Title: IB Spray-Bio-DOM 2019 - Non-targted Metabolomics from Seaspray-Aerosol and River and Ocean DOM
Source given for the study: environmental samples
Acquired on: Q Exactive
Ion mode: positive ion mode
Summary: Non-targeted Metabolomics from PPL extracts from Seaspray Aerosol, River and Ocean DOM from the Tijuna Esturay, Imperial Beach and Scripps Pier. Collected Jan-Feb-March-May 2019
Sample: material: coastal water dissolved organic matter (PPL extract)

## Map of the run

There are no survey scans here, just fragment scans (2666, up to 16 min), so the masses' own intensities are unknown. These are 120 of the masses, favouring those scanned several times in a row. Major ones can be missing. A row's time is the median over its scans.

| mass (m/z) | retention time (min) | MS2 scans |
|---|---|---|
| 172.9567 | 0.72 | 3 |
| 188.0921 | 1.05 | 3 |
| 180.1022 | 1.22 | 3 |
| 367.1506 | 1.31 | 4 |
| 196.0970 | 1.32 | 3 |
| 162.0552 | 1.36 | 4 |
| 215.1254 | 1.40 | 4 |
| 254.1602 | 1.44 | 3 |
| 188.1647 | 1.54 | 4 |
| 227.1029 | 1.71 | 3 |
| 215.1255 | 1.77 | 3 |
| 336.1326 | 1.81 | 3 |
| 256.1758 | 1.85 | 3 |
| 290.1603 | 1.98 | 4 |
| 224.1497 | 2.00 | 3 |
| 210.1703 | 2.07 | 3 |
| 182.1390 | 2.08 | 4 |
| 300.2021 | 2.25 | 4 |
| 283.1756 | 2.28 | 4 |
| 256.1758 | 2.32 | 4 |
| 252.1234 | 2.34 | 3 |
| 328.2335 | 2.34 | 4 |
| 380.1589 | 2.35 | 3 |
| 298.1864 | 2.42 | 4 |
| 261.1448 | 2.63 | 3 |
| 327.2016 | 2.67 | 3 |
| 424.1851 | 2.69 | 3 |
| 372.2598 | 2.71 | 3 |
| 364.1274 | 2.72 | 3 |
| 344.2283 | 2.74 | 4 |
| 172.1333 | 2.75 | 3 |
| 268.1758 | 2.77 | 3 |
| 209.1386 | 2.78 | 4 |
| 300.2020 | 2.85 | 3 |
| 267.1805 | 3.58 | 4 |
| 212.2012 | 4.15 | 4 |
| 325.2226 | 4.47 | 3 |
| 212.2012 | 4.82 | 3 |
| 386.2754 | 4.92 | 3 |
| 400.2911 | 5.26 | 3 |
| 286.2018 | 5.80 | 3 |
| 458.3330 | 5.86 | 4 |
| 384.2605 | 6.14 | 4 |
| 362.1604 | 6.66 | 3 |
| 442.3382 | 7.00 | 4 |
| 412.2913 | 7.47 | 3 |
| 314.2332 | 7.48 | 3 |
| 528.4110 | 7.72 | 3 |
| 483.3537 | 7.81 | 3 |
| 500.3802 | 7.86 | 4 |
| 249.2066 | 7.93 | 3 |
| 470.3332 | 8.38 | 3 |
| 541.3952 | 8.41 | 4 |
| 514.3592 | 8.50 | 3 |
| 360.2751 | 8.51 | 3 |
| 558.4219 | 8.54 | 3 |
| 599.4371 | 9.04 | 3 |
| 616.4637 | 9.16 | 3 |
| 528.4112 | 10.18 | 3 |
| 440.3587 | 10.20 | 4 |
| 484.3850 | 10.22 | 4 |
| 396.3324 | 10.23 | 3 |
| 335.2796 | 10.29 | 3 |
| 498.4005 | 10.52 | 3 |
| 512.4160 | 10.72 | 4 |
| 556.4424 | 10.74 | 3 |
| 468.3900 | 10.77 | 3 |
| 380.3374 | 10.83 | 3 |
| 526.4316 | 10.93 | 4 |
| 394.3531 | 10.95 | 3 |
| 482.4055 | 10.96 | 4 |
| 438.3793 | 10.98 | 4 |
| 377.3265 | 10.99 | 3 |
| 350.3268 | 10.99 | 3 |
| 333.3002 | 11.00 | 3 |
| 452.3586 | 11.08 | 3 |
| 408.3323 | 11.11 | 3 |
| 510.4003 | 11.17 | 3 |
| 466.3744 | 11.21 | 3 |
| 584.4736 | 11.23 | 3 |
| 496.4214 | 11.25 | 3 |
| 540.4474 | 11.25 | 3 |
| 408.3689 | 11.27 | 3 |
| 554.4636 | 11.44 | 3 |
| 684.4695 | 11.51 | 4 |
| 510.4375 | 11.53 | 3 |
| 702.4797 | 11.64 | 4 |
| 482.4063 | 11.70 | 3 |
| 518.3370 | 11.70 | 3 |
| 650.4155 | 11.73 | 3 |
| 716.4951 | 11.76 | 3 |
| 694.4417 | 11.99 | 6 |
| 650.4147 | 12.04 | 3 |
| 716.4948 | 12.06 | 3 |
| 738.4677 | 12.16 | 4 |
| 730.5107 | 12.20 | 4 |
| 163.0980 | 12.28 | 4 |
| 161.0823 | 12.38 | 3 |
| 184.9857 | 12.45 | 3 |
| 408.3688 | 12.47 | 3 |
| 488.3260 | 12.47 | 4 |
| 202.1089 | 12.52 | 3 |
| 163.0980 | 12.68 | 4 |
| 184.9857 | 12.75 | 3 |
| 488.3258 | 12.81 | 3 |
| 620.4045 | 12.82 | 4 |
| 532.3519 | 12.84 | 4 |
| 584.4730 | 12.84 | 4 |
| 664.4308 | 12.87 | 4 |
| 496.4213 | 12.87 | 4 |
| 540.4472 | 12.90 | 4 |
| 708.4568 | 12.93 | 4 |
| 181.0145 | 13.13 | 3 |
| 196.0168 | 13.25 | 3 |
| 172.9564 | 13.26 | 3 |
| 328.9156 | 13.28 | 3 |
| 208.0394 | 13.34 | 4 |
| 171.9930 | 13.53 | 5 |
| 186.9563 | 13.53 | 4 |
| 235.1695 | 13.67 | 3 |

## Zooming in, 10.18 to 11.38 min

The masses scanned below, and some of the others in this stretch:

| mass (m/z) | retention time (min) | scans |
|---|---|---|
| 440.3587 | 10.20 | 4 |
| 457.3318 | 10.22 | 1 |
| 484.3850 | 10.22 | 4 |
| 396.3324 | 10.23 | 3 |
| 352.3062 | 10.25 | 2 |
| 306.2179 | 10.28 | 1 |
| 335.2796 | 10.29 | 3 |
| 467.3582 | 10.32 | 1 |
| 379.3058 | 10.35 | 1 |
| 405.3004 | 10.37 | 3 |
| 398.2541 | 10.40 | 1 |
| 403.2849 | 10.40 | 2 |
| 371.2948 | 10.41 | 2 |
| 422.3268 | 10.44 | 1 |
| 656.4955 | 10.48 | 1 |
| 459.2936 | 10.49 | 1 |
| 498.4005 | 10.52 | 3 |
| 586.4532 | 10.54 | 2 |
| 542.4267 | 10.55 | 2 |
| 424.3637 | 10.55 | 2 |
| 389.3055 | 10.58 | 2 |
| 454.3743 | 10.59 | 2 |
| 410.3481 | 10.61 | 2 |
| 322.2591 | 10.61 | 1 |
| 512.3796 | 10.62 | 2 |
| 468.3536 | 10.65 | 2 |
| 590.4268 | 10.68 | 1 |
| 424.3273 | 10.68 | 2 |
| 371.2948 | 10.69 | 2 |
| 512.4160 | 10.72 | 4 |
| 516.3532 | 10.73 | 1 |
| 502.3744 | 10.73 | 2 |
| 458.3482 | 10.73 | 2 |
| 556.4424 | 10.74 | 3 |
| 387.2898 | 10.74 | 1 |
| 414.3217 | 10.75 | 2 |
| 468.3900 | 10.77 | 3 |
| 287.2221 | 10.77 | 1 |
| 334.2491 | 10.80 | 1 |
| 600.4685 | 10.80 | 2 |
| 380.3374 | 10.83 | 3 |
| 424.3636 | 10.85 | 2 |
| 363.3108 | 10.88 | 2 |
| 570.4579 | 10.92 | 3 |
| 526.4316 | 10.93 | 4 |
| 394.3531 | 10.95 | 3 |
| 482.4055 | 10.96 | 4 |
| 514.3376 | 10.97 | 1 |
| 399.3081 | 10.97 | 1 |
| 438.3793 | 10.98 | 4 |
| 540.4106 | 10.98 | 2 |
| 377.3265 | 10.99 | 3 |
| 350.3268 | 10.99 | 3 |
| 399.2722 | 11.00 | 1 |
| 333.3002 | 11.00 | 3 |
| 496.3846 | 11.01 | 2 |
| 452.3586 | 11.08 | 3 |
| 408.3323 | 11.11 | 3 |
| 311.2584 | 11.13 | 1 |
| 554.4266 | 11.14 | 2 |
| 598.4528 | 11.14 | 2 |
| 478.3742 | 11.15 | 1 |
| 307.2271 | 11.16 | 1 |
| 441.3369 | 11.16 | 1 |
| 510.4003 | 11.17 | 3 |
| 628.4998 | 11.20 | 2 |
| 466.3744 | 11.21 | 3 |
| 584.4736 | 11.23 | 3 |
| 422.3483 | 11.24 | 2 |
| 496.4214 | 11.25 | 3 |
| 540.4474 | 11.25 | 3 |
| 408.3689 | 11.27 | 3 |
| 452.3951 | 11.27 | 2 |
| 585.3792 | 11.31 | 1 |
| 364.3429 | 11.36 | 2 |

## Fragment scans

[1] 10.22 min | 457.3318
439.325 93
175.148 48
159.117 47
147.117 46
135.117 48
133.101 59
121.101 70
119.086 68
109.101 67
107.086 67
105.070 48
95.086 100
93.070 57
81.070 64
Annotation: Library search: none. No formula scored well. Low-mass fragments fit 159.117 C12H15+, 147.117 C11H15+, 135.117 C10H15+, 133.101 C10H13+, 121.101 C9H13+, 119.086 C9H11+, 109.101 C8H13+, 107.086 C8H11+, 105.070 C8H9+, 95.086 C7H11+, 93.070 C7H9+, 81.070 C6H9+.

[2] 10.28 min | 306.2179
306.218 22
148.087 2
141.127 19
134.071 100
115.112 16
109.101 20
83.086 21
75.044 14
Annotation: Likely formula C17H27N3O2 ([M+H]+, ion C17H28N3O2+).
Peak assignments:
  75.044 C3H7O2+
  83.086 C6H11+
  109.101 C8H13+
  115.112 C7H15O+
  134.071 C7H8N3+
  141.127 C9H17O+
  306.218 precursor

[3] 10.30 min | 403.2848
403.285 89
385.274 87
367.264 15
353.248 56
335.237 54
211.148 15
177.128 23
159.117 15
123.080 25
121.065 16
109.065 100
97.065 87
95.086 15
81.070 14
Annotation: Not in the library, but it fragments like Algestone (CC(=O)C1(O)C(O)CC2C3CC=C4CC(=O)CCC4(C)C3CCC21C) offset by +56.0626 = +C4H8. Formula C25H38O4, [M+H]+. The scaffold is a hypothesis.
Peak assignments:
  81.070 C6H9+
  95.086 C7H11+
  97.065 C6H9O+
  109.065 C7H9O+
  121.065 C8H9O+
  123.080 C8H11O+
  159.117 C12H15+
  177.128 C12H17O+
  211.148 C16H19+
  367.264 C25H35O2+ loss of 2 H2O
  385.274 C25H37O3+ loss of H2O
  403.285 precursor

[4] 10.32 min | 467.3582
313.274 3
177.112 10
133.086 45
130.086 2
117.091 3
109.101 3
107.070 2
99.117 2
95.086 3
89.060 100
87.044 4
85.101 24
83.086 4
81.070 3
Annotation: Ion formula C24H51O8+; adduct and structure open. Class: Organooxygen compounds.
Peak assignments:
  85.101 C6H13+
  89.060 C4H9O2+
  133.086 C6H13O3+
  177.112 C8H17O4+

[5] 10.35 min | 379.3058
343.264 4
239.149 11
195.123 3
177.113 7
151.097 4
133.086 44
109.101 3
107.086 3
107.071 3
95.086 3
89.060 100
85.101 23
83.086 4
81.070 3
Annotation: Ion formula C20H43O6+; adduct and structure open. Class: Organooxygen compounds.
Peak assignments:
  85.101 C6H13+
  89.060 C4H9O2+
  133.086 C6H13O3+
  177.113 C8H17O4+
  239.149 C10H23O6+

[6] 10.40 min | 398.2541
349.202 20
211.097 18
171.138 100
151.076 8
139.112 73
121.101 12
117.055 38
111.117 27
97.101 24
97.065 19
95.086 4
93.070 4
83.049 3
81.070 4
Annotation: Likely formula C21H32O6 ([M+NH4]+, ion C21H36NO6+).
Peak assignments:
  81.070 C6H9+
  95.086 C7H11+
  97.065 C6H9O+
  97.101 C7H13+
  111.117 C8H15+
  117.055 C5H9O3+
  121.101 C9H13+
  139.112 C9H15O+
  151.076 C9H11O2+
  171.138 C10H19O2+
  211.097 C11H15O4+
  349.202 C20H29O5+

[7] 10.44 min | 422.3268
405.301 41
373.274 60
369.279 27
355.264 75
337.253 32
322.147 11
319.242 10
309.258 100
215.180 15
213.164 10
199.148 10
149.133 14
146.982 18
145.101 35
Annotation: Ion formula C25H44NO4+; adduct and structure open. Class: Steroids and steroid derivatives.
Peak assignments:
  145.101 C11H13+
  149.133 C11H17+
  199.148 C15H19+
  213.164 C16H21+
  215.180 C16H23+
  309.258 C23H33+
  319.242 C24H31+
  337.253 C24H33O+
  355.264 C24H35O2+
  369.279 C25H37O2+ loss of 2 H2O + NH3
  373.274 C24H37O3+
  405.301 C25H41O4+ loss of NH3

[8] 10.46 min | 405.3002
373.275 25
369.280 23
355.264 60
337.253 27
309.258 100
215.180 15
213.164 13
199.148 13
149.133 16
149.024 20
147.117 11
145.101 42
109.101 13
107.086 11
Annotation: Putatively methyl (3alpha)-3-hydroxy-12-oxocholan-24-oate (C25H40O4, [M+H]+): C1CC2CC(O)CCC2(C)C2CC(=O)C3(C)C(C(C)CCC(=O)OC)CCC3C12. Class: Lipids and lipid-like molecules / Steroids and steroid derivatives.
Peak assignments:
  107.086 C8H11+
  109.101 C8H13+
  145.101 C11H13+
  147.117 C11H15+
  149.133 C11H17+
  199.148 C15H19+
  213.164 C16H21+
  215.180 C16H23+
  309.258 C23H33+
  337.253 C24H33O+
  355.264 C24H35O2+
  369.280 C25H37O2+ loss of 2 H2O
  373.275 C24H37O3+ loss of CH4O

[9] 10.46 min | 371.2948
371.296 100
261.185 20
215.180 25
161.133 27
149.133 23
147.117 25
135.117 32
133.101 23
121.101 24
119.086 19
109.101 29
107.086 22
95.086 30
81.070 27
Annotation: Ion formula C25H39O2+; adduct and structure open. Class: Steroids and steroid derivatives.
Peak assignments:
  81.070 C6H9+
  95.086 C7H11+
  107.086 C8H11+
  109.101 C8H13+
  119.086 C9H11+
  121.101 C9H13+
  133.101 C10H13+
  135.117 C10H15+
  147.117 C11H15+
  149.133 C11H17+
  161.133 C12H17+
  215.180 C16H23+
  261.185 C17H25O2+
  371.296 precursor

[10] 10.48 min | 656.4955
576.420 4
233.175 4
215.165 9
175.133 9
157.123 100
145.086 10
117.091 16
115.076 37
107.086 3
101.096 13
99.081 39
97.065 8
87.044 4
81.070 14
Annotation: Likely formula C33H66O11 ([M+NH4]+, ion C33H70NO11+).
Peak assignments:
  81.070 C6H9+
  87.044 C4H7O2+
  97.065 C6H9O+
  99.081 C6H11O+
  101.096 C6H13O+
  115.076 C6H11O2+
  117.091 C6H13O2+
  145.086 C7H13O3+
  157.123 C9H17O2+
  175.133 C9H19O3+
  215.165 C12H23O3+
  233.175 C12H25O4+
Candidates for C33H66O11 [M+NH4]+, with the chance of each:
  C=CCOCC(C)OCC(C)OCC(C)OCC(C)OCC(C)OCC(C)OCC(C)OCC(C)OCC(C)OCC(C)O (in silico) (0.07)
  C=CCOC(C)COC(C)COC(C)COC(C)COC(C)COC(C)COC(C)COC(C)COC(C)COC(C)CO (in silico) (0.04)
  not listed (0.89)

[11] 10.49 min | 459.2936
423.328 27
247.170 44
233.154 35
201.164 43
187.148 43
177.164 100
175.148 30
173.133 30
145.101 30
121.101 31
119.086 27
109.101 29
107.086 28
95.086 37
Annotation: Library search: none. Candidate ion formulas, none certain: C28H43O3S+, score 0.19. Low-mass fragments fit 173.133 C13H17+, 145.101 C11H13+, 121.101 C9H13+, 119.086 C9H11+, 109.101 C8H13+, 107.086 C8H11+, 95.086 C7H11+.

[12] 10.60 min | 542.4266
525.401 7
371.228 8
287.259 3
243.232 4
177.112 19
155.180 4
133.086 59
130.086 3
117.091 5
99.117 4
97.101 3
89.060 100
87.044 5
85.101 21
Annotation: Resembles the [M+NH4]+ spectrum of Polidocanol (CCCCCCCCCCCCOCCOCCOCCOCCOCCOCCOCCOCCOCCO, m/z 600.4681); the precursor differs by -C3H6O. Formula C27H56O9, [M+NH4]+. Treat the relationship as a lead only.
Peak assignments:
  85.101 C6H13+
  87.044 C4H7O2+
  89.060 C4H9O2+
  97.101 C7H13+
  99.117 C7H15+
  117.091 C6H13O2+
  133.086 C6H13O3+
  155.180 C11H23+
  177.112 C8H17O4+
  243.232 C15H31O2+
  371.228 C16H35O9+
  525.401 C27H57O9+ loss of NH3

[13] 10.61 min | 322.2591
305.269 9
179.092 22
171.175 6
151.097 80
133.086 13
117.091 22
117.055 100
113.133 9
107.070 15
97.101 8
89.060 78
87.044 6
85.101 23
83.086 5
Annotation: Likely formula C16H32O5 ([M+NH4]+, ion C16H36NO5+).
Peak assignments:
  83.086 C6H11+
  85.101 C6H13+
  87.044 C4H7O2+
  89.060 C4H9O2+
  97.101 C7H13+
  107.070 C4H11O3+
  113.133 C8H17+
  117.055 C5H9O3+
  117.091 C6H13O2+
  133.086 C6H13O3+
  151.097 C6H15O4+
  171.175 C11H23O+
  179.092 C7H15O5+

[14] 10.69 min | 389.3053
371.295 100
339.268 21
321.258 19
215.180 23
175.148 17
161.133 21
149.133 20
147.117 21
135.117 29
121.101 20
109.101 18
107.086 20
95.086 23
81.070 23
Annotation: Ion formula C25H41O3+; adduct and structure open. Class: Steroids and steroid derivatives.
Peak assignments:
  81.070 C6H9+
  95.086 C7H11+
  107.086 C8H11+
  109.101 C8H13+
  121.101 C9H13+
  135.117 C10H15+
  147.117 C11H15+
  149.133 C11H17+
  161.133 C12H17+
  175.148 C13H19+
  215.180 C16H23+
  321.258 C24H33+
  339.268 C24H35O+
  371.295 C25H39O2+ loss of H2O
Candidates for C25H42O4 [M+H-H2O]+, with the chance of each:
  Methyl Deoxycholate, COC(=O)CCC(C)C1CCC2C3CCC4CC(O)CCC4(C)C3CC(O)C12C (0.23)
  COC1CCC2(C)C(CCC3C2CC(O)C2(C)C(C(C)CCC(=O)O)CCC32)C1 (0.03)
  not listed (0.74)

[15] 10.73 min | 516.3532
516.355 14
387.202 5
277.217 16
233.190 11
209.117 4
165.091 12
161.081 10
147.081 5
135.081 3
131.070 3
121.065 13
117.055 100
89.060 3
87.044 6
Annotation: Likely formula C27H46O8 ([M+NH4]+, ion C27H50NO8+). Class: Benzene and substituted derivatives.
Peak assignments:
  87.044 C4H7O2+
  117.055 C5H9O3+
  121.065 C8H9O+
  147.081 C10H11O+
  161.081 C7H13O4+
  165.091 C10H13O2+
  209.117 C12H17O3+
  233.190 C16H25O+
  277.217 C18H29O2+
  387.202 C19H31O8+
  516.355 precursor
Candidates for C27H46O8 [M+NH4]+, with the chance of each:
  COC(=O)COCCOCCOCCOCCOCCOc1ccc(C(C)(C)CC(C)(C)C)cc1 (in silico) (0.23)
  not listed (0.77)

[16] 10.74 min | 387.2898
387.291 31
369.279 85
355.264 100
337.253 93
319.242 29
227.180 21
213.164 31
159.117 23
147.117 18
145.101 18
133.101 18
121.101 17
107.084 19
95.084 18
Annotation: Ion formula C25H39O3+; adduct and structure open. Class: Steroids and steroid derivatives.
Peak assignments:
  121.101 C9H13+
  133.101 C10H13+
  145.101 C11H13+
  147.117 C11H15+
  159.117 C12H15+
  213.164 C16H21+
  227.180 C17H23+
  319.242 C24H31+
  337.253 C24H33O+
  355.264 C24H35O2+ loss of CH4O
  369.279 C25H37O2+ loss of H2O
  387.291 precursor

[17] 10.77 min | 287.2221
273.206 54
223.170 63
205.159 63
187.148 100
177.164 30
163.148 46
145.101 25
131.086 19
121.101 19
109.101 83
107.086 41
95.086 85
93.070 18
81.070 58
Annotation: Likely formula C16H30O4 ([M+H]+, ion C16H31O4+). Class: Fatty Acyls.
Peak assignments:
  81.070 C6H9+
  93.070 C7H9+
  95.086 C7H11+
  107.086 C8H11+
  109.101 C8H13+
  121.101 C9H13+
  131.086 C10H11+
  145.101 C11H13+
  177.164 C13H21+
  187.148 C14H19+
  205.159 C14H21O+
  223.170 C14H23O2+
  273.206 C15H29O4+ loss of CH2

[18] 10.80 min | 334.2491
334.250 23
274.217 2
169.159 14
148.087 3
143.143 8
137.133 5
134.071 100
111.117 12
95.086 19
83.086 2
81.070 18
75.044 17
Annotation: Ion formula probably C19H32N3O2+.
Peak assignments:
  75.044 C3H7O2+
  81.070 C6H9+
  95.086 C7H11+
  111.117 C8H15+
  134.071 C7H8N3+
  137.133 C10H17+
  143.143 C9H19O+
  169.159 C11H21O+
  334.250 precursor

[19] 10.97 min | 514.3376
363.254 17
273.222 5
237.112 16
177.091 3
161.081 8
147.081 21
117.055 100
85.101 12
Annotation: Likely formula C27H44O8 ([M+NH4]+, ion C27H48NO8+).
Peak assignments:
  85.101 C6H13+
  117.055 C5H9O3+
  147.081 C10H11O+
  161.081 C7H13O4+
  237.112 C13H17O4+
  273.222 C19H29O+
  363.254 C22H35O4+

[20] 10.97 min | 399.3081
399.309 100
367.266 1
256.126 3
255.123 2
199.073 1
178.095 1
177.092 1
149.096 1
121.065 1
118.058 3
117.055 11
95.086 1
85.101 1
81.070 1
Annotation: Likely formula C21H44O5 ([M+Na]+, ion C21H44NaO5+). Class: Organooxygen compounds. This ion alone may not settle the call.
Peak assignments:
  81.070 C6H9+
  85.101 C6H13+
  95.086 C7H11+
  117.055 C5H9O3+
  121.065 C8H9O+
  149.096 C10H13O+
  399.309 precursor

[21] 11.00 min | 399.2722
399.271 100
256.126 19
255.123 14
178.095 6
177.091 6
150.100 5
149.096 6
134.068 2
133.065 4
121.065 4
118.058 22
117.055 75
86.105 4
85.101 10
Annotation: Likely formula C20H40O6 ([M+Na]+, ion C20H40NaO6+). Class: Carboxylic acids and derivatives. This ion alone may not settle the call.
Peak assignments:
  85.101 C6H13+
  117.055 C5H9O3+
  121.065 C8H9O+
  133.065 C9H9O+
  149.096 C10H13O+
  177.091 C11H13O2+
  399.271 precursor

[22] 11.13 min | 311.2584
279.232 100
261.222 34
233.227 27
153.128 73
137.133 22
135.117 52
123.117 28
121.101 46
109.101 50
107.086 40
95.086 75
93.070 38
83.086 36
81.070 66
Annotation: Ion formula C19H35O3+; adduct and structure open. Possibly formed in the source.
Peak assignments:
  81.070 C6H9+
  83.086 C6H11+
  93.070 C7H9+
  95.086 C7H11+
  107.086 C8H11+
  109.101 C8H13+
  121.101 C9H13+
  123.117 C9H15+
  135.117 C10H15+
  137.133 C10H17+
  153.128 C10H17O+
  233.227 C17H29+ loss of C2H6O3
  261.222 C18H29O+
  279.232 C18H31O2+ loss of CH4O

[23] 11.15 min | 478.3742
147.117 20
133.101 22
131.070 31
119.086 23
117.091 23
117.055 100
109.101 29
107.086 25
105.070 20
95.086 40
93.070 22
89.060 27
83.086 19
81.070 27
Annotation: Ion formula C25H52NO7+; adduct and structure open. This ion alone may not settle the call.
Peak assignments:
  81.070 C6H9+
  83.086 C6H11+
  93.070 C7H9+
  95.086 C7H11+
  105.070 C8H9+
  107.086 C8H11+
  109.101 C8H13+
  117.055 C5H9O3+
  117.091 C6H13O2+
  119.086 C9H11+
  131.070 C6H11O3+
  133.101 C10H13+
  147.117 C11H15+

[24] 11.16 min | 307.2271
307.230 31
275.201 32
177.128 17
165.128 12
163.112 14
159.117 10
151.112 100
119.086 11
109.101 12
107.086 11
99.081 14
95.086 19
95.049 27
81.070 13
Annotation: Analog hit: FA 18:3;O2 | [M+H-H2O]+ | delta +14.0157 | +CH2. That gives C19H31O3+. The formula is firmer than the structure.
Peak assignments:
  81.070 C6H9+
  95.049 C6H7O+
  95.086 C7H11+
  99.081 C6H11O+
  107.086 C8H11+
  109.101 C8H13+
  119.086 C9H11+
  151.112 C10H15O+
  159.117 C12H15+
  163.112 C11H15O+
  165.128 C11H17O+
  177.128 C12H17O+
  275.201 C18H27O2+ loss of CH4O
  307.230 precursor

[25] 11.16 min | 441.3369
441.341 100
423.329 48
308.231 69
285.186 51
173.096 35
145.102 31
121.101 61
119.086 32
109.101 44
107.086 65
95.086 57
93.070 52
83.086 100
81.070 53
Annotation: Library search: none. No formula scored well. Low-mass fragments fit 145.102 C11H13+, 121.101 C9H13+, 119.086 C9H11+, 109.101 C8H13+, 107.086 C8H11+, 95.086 C7H11+, 93.070 C7H9+, 83.086 C6H11+, 81.070 C6H9+.

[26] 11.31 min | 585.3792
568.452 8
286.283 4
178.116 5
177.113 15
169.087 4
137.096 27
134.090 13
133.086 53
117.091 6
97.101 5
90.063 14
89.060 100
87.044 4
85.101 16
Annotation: Ion formula probably C35H53O7+.
Peak assignments:
  85.101 C6H13+
  87.044 C4H7O2+
  97.101 C7H13+
  117.091 C6H13O2+
  137.096 C9H13O+

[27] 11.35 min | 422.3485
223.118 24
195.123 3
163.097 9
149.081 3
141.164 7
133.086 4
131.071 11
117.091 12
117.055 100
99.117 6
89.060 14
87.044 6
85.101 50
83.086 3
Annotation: Likely formula C22H44O6 ([M+NH4]+, ion C22H48NO6+).
Peak assignments:
  85.101 C6H13+
  87.044 C4H7O2+
  99.117 C7H15+
  117.055 C5H9O3+
  117.091 C6H13O2+
  131.071 C6H11O3+
  141.164 C10H21+
  163.097 C7H15O4+
  223.118 C9H19O6+
Candidates for C22H44O6 [M+NH4]+, with the chance of each:
  methyl 2-[2-[2-(2-tridecoxyethoxy)ethoxy]ethoxy]acetate, CCCCCCCCCCCCCOCCOCCOCCOCC(=O)OC (0.28)
  not listed (0.72)

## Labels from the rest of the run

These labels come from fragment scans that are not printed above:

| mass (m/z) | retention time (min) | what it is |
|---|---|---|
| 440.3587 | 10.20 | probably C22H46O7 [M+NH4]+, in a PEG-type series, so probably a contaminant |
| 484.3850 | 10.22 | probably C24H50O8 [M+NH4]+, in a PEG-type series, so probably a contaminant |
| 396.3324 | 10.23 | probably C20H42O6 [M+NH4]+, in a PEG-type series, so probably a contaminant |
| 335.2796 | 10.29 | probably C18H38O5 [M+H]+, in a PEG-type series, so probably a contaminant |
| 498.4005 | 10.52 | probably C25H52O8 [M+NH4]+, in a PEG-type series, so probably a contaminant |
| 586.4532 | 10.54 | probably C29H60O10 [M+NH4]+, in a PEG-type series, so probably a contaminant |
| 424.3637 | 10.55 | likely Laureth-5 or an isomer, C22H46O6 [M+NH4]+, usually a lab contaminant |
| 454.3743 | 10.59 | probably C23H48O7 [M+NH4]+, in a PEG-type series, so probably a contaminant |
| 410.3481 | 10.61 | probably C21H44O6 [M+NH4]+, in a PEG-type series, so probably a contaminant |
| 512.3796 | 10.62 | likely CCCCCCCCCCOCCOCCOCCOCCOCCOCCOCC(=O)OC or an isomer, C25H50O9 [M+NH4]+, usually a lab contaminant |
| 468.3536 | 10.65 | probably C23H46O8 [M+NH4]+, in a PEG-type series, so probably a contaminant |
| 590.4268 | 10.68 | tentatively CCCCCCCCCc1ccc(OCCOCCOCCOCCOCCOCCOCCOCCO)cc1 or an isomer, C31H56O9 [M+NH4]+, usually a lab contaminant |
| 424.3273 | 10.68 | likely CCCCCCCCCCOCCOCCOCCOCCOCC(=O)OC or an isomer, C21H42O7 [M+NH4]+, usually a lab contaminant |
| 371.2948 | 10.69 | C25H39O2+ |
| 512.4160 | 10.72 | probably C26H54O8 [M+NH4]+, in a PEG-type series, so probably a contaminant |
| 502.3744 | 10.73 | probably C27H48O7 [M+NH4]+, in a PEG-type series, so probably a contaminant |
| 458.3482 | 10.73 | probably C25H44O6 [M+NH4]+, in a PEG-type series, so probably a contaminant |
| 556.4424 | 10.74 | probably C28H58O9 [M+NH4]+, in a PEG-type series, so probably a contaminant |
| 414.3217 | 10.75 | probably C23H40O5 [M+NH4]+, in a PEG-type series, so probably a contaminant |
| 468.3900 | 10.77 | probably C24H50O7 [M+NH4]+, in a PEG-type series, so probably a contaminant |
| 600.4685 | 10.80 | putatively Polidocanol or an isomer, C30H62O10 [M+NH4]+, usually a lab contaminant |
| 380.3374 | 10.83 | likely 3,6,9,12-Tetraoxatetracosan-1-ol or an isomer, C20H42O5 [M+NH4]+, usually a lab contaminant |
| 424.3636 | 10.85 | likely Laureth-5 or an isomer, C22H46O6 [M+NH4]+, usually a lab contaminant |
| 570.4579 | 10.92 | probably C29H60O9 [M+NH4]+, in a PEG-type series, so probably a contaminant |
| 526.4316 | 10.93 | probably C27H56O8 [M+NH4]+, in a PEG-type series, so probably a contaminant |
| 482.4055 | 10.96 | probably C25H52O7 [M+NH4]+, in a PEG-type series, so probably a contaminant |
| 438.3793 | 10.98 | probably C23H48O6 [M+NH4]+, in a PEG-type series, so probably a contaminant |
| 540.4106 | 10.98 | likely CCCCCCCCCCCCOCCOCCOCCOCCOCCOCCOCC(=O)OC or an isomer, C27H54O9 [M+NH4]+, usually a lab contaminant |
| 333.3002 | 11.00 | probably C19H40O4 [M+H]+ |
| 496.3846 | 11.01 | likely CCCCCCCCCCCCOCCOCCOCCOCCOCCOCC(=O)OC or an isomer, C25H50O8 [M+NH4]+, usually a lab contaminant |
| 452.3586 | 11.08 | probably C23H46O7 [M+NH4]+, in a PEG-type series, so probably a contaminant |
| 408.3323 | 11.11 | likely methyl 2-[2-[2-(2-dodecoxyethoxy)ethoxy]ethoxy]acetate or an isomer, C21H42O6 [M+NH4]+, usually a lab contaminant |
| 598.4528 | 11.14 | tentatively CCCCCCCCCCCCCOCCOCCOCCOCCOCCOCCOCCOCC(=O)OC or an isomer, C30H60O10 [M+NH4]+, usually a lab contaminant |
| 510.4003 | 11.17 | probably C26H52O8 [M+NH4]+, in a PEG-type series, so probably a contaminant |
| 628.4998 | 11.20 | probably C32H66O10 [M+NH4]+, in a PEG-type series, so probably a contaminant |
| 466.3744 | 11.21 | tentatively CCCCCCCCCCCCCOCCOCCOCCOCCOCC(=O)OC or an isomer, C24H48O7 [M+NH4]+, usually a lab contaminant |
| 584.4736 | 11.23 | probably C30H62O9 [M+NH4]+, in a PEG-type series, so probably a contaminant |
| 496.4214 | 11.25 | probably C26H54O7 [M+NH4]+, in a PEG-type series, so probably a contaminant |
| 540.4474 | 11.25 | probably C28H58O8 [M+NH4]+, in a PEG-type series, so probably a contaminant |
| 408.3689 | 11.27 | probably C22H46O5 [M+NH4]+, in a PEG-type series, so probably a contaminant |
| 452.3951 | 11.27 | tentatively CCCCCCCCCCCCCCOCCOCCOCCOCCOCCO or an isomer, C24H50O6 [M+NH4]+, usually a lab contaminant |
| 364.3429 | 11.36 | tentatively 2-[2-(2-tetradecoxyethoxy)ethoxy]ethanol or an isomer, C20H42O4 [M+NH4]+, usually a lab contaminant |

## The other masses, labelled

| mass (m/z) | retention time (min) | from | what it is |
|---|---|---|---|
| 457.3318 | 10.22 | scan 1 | no label |
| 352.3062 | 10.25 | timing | probably [M+NH4]+ of the molecule that gives 335.2796 (C18H38O5), in a PEG-type series, so probably a contaminant |
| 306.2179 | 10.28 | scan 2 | probably C17H27N3O2 [M+H]+ |
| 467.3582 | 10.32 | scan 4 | C24H51O8+, in a PEG-type series, so probably a contaminant |
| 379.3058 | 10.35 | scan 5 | C20H43O6+, in a PEG-type series, so probably a contaminant |
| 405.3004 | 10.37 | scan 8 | putatively methyl (3alpha)-3-hydroxy-12-oxocholan-24-oate, C25H40O4 [M+H]+ |
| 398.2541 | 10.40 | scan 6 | probably C21H32O6 [M+NH4]+ |
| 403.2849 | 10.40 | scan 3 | probably C25H38O4 [M+H]+ |
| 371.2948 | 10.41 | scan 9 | C25H39O2+ |
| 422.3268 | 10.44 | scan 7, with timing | probably [M+NH4]+ of the molecule that gives 405.3004 (C25H40O4) |
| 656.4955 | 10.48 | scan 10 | probably C33H66O11 [M+NH4]+ |
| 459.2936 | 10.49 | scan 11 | no label |
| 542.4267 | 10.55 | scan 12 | probably C27H56O9 [M+NH4]+, in a PEG-type series, so probably a contaminant |
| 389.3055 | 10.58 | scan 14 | C25H41O3+ |
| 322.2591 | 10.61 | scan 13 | probably C16H32O5 [M+NH4]+, in a PEG-type series, so probably a contaminant |
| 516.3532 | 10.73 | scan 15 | probably C27H46O8 [M+NH4]+ |
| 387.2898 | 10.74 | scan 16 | C25H39O3+ |
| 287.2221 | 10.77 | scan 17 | probably C16H30O4 [M+H]+ |
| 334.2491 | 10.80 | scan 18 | tentatively C19H32N3O2+ |
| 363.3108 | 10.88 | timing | probably [M+H]+ of the molecule that gives 380.3374 (likely 3,6,9,12-Tetraoxatetracosan-1-ol or an isomer), usually a lab contaminant |
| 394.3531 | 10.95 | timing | probably [M+NH4]+ of the molecule that gives 399.3081 (C21H44O5) |
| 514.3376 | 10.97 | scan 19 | probably C27H44O8 [M+NH4]+ |
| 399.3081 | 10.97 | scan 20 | probably C21H44O5 [M+Na]+ |
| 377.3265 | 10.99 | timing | probably [M+H]+ of the molecule that gives 399.3081 (C21H44O5) |
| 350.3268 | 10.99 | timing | probably [M+NH4]+ of the molecule that gives 333.3002 (C19H40O4) |
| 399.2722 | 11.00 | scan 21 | probably C20H40O6 [M+Na]+ |
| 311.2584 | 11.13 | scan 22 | C19H35O3+ |
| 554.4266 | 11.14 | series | probably an ethoxylated polymer, one of a series 44.026 Da apart in neutral mass |
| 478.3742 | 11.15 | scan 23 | probably C25H52NO7+ |
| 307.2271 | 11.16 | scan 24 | C19H31O3+ |
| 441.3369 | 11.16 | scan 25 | no label |
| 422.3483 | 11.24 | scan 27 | probably C22H44O6 [M+NH4]+, in a PEG-type series, so probably a contaminant |
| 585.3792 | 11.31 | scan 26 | tentatively C35H53O7+ |

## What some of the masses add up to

- At 10.29 min, 2 masses probably come from one molecule, C18H38O5, in a PEG-type series, so probably a contaminant: 335.2796 [M+H]+ and 352.3062 [M+NH4]+.
- At 10.37 min, 2 masses probably come from one molecule, putatively methyl (3alpha)-3-hydroxy-12-oxocholan-24-oate (C25H40O4): 405.3004 [M+H]+ and 422.3268 [M+NH4]+.
- At 10.83 min, 2 masses probably come from one molecule, likely 3,6,9,12-Tetraoxatetracosan-1-ol or an isomer (C20H42O5), usually a lab contaminant: 380.3374 [M+NH4]+ and 363.3108 [M+H]+.
- At 10.97 min, 3 masses probably come from one molecule, C21H44O5: 399.3081 [M+Na]+, 377.3265 [M+H]+ and 394.3531 [M+NH4]+.
- At 11.00 min, 2 masses probably come from one molecule, C19H40O4: 333.3002 [M+H]+ and 350.3268 [M+NH4]+.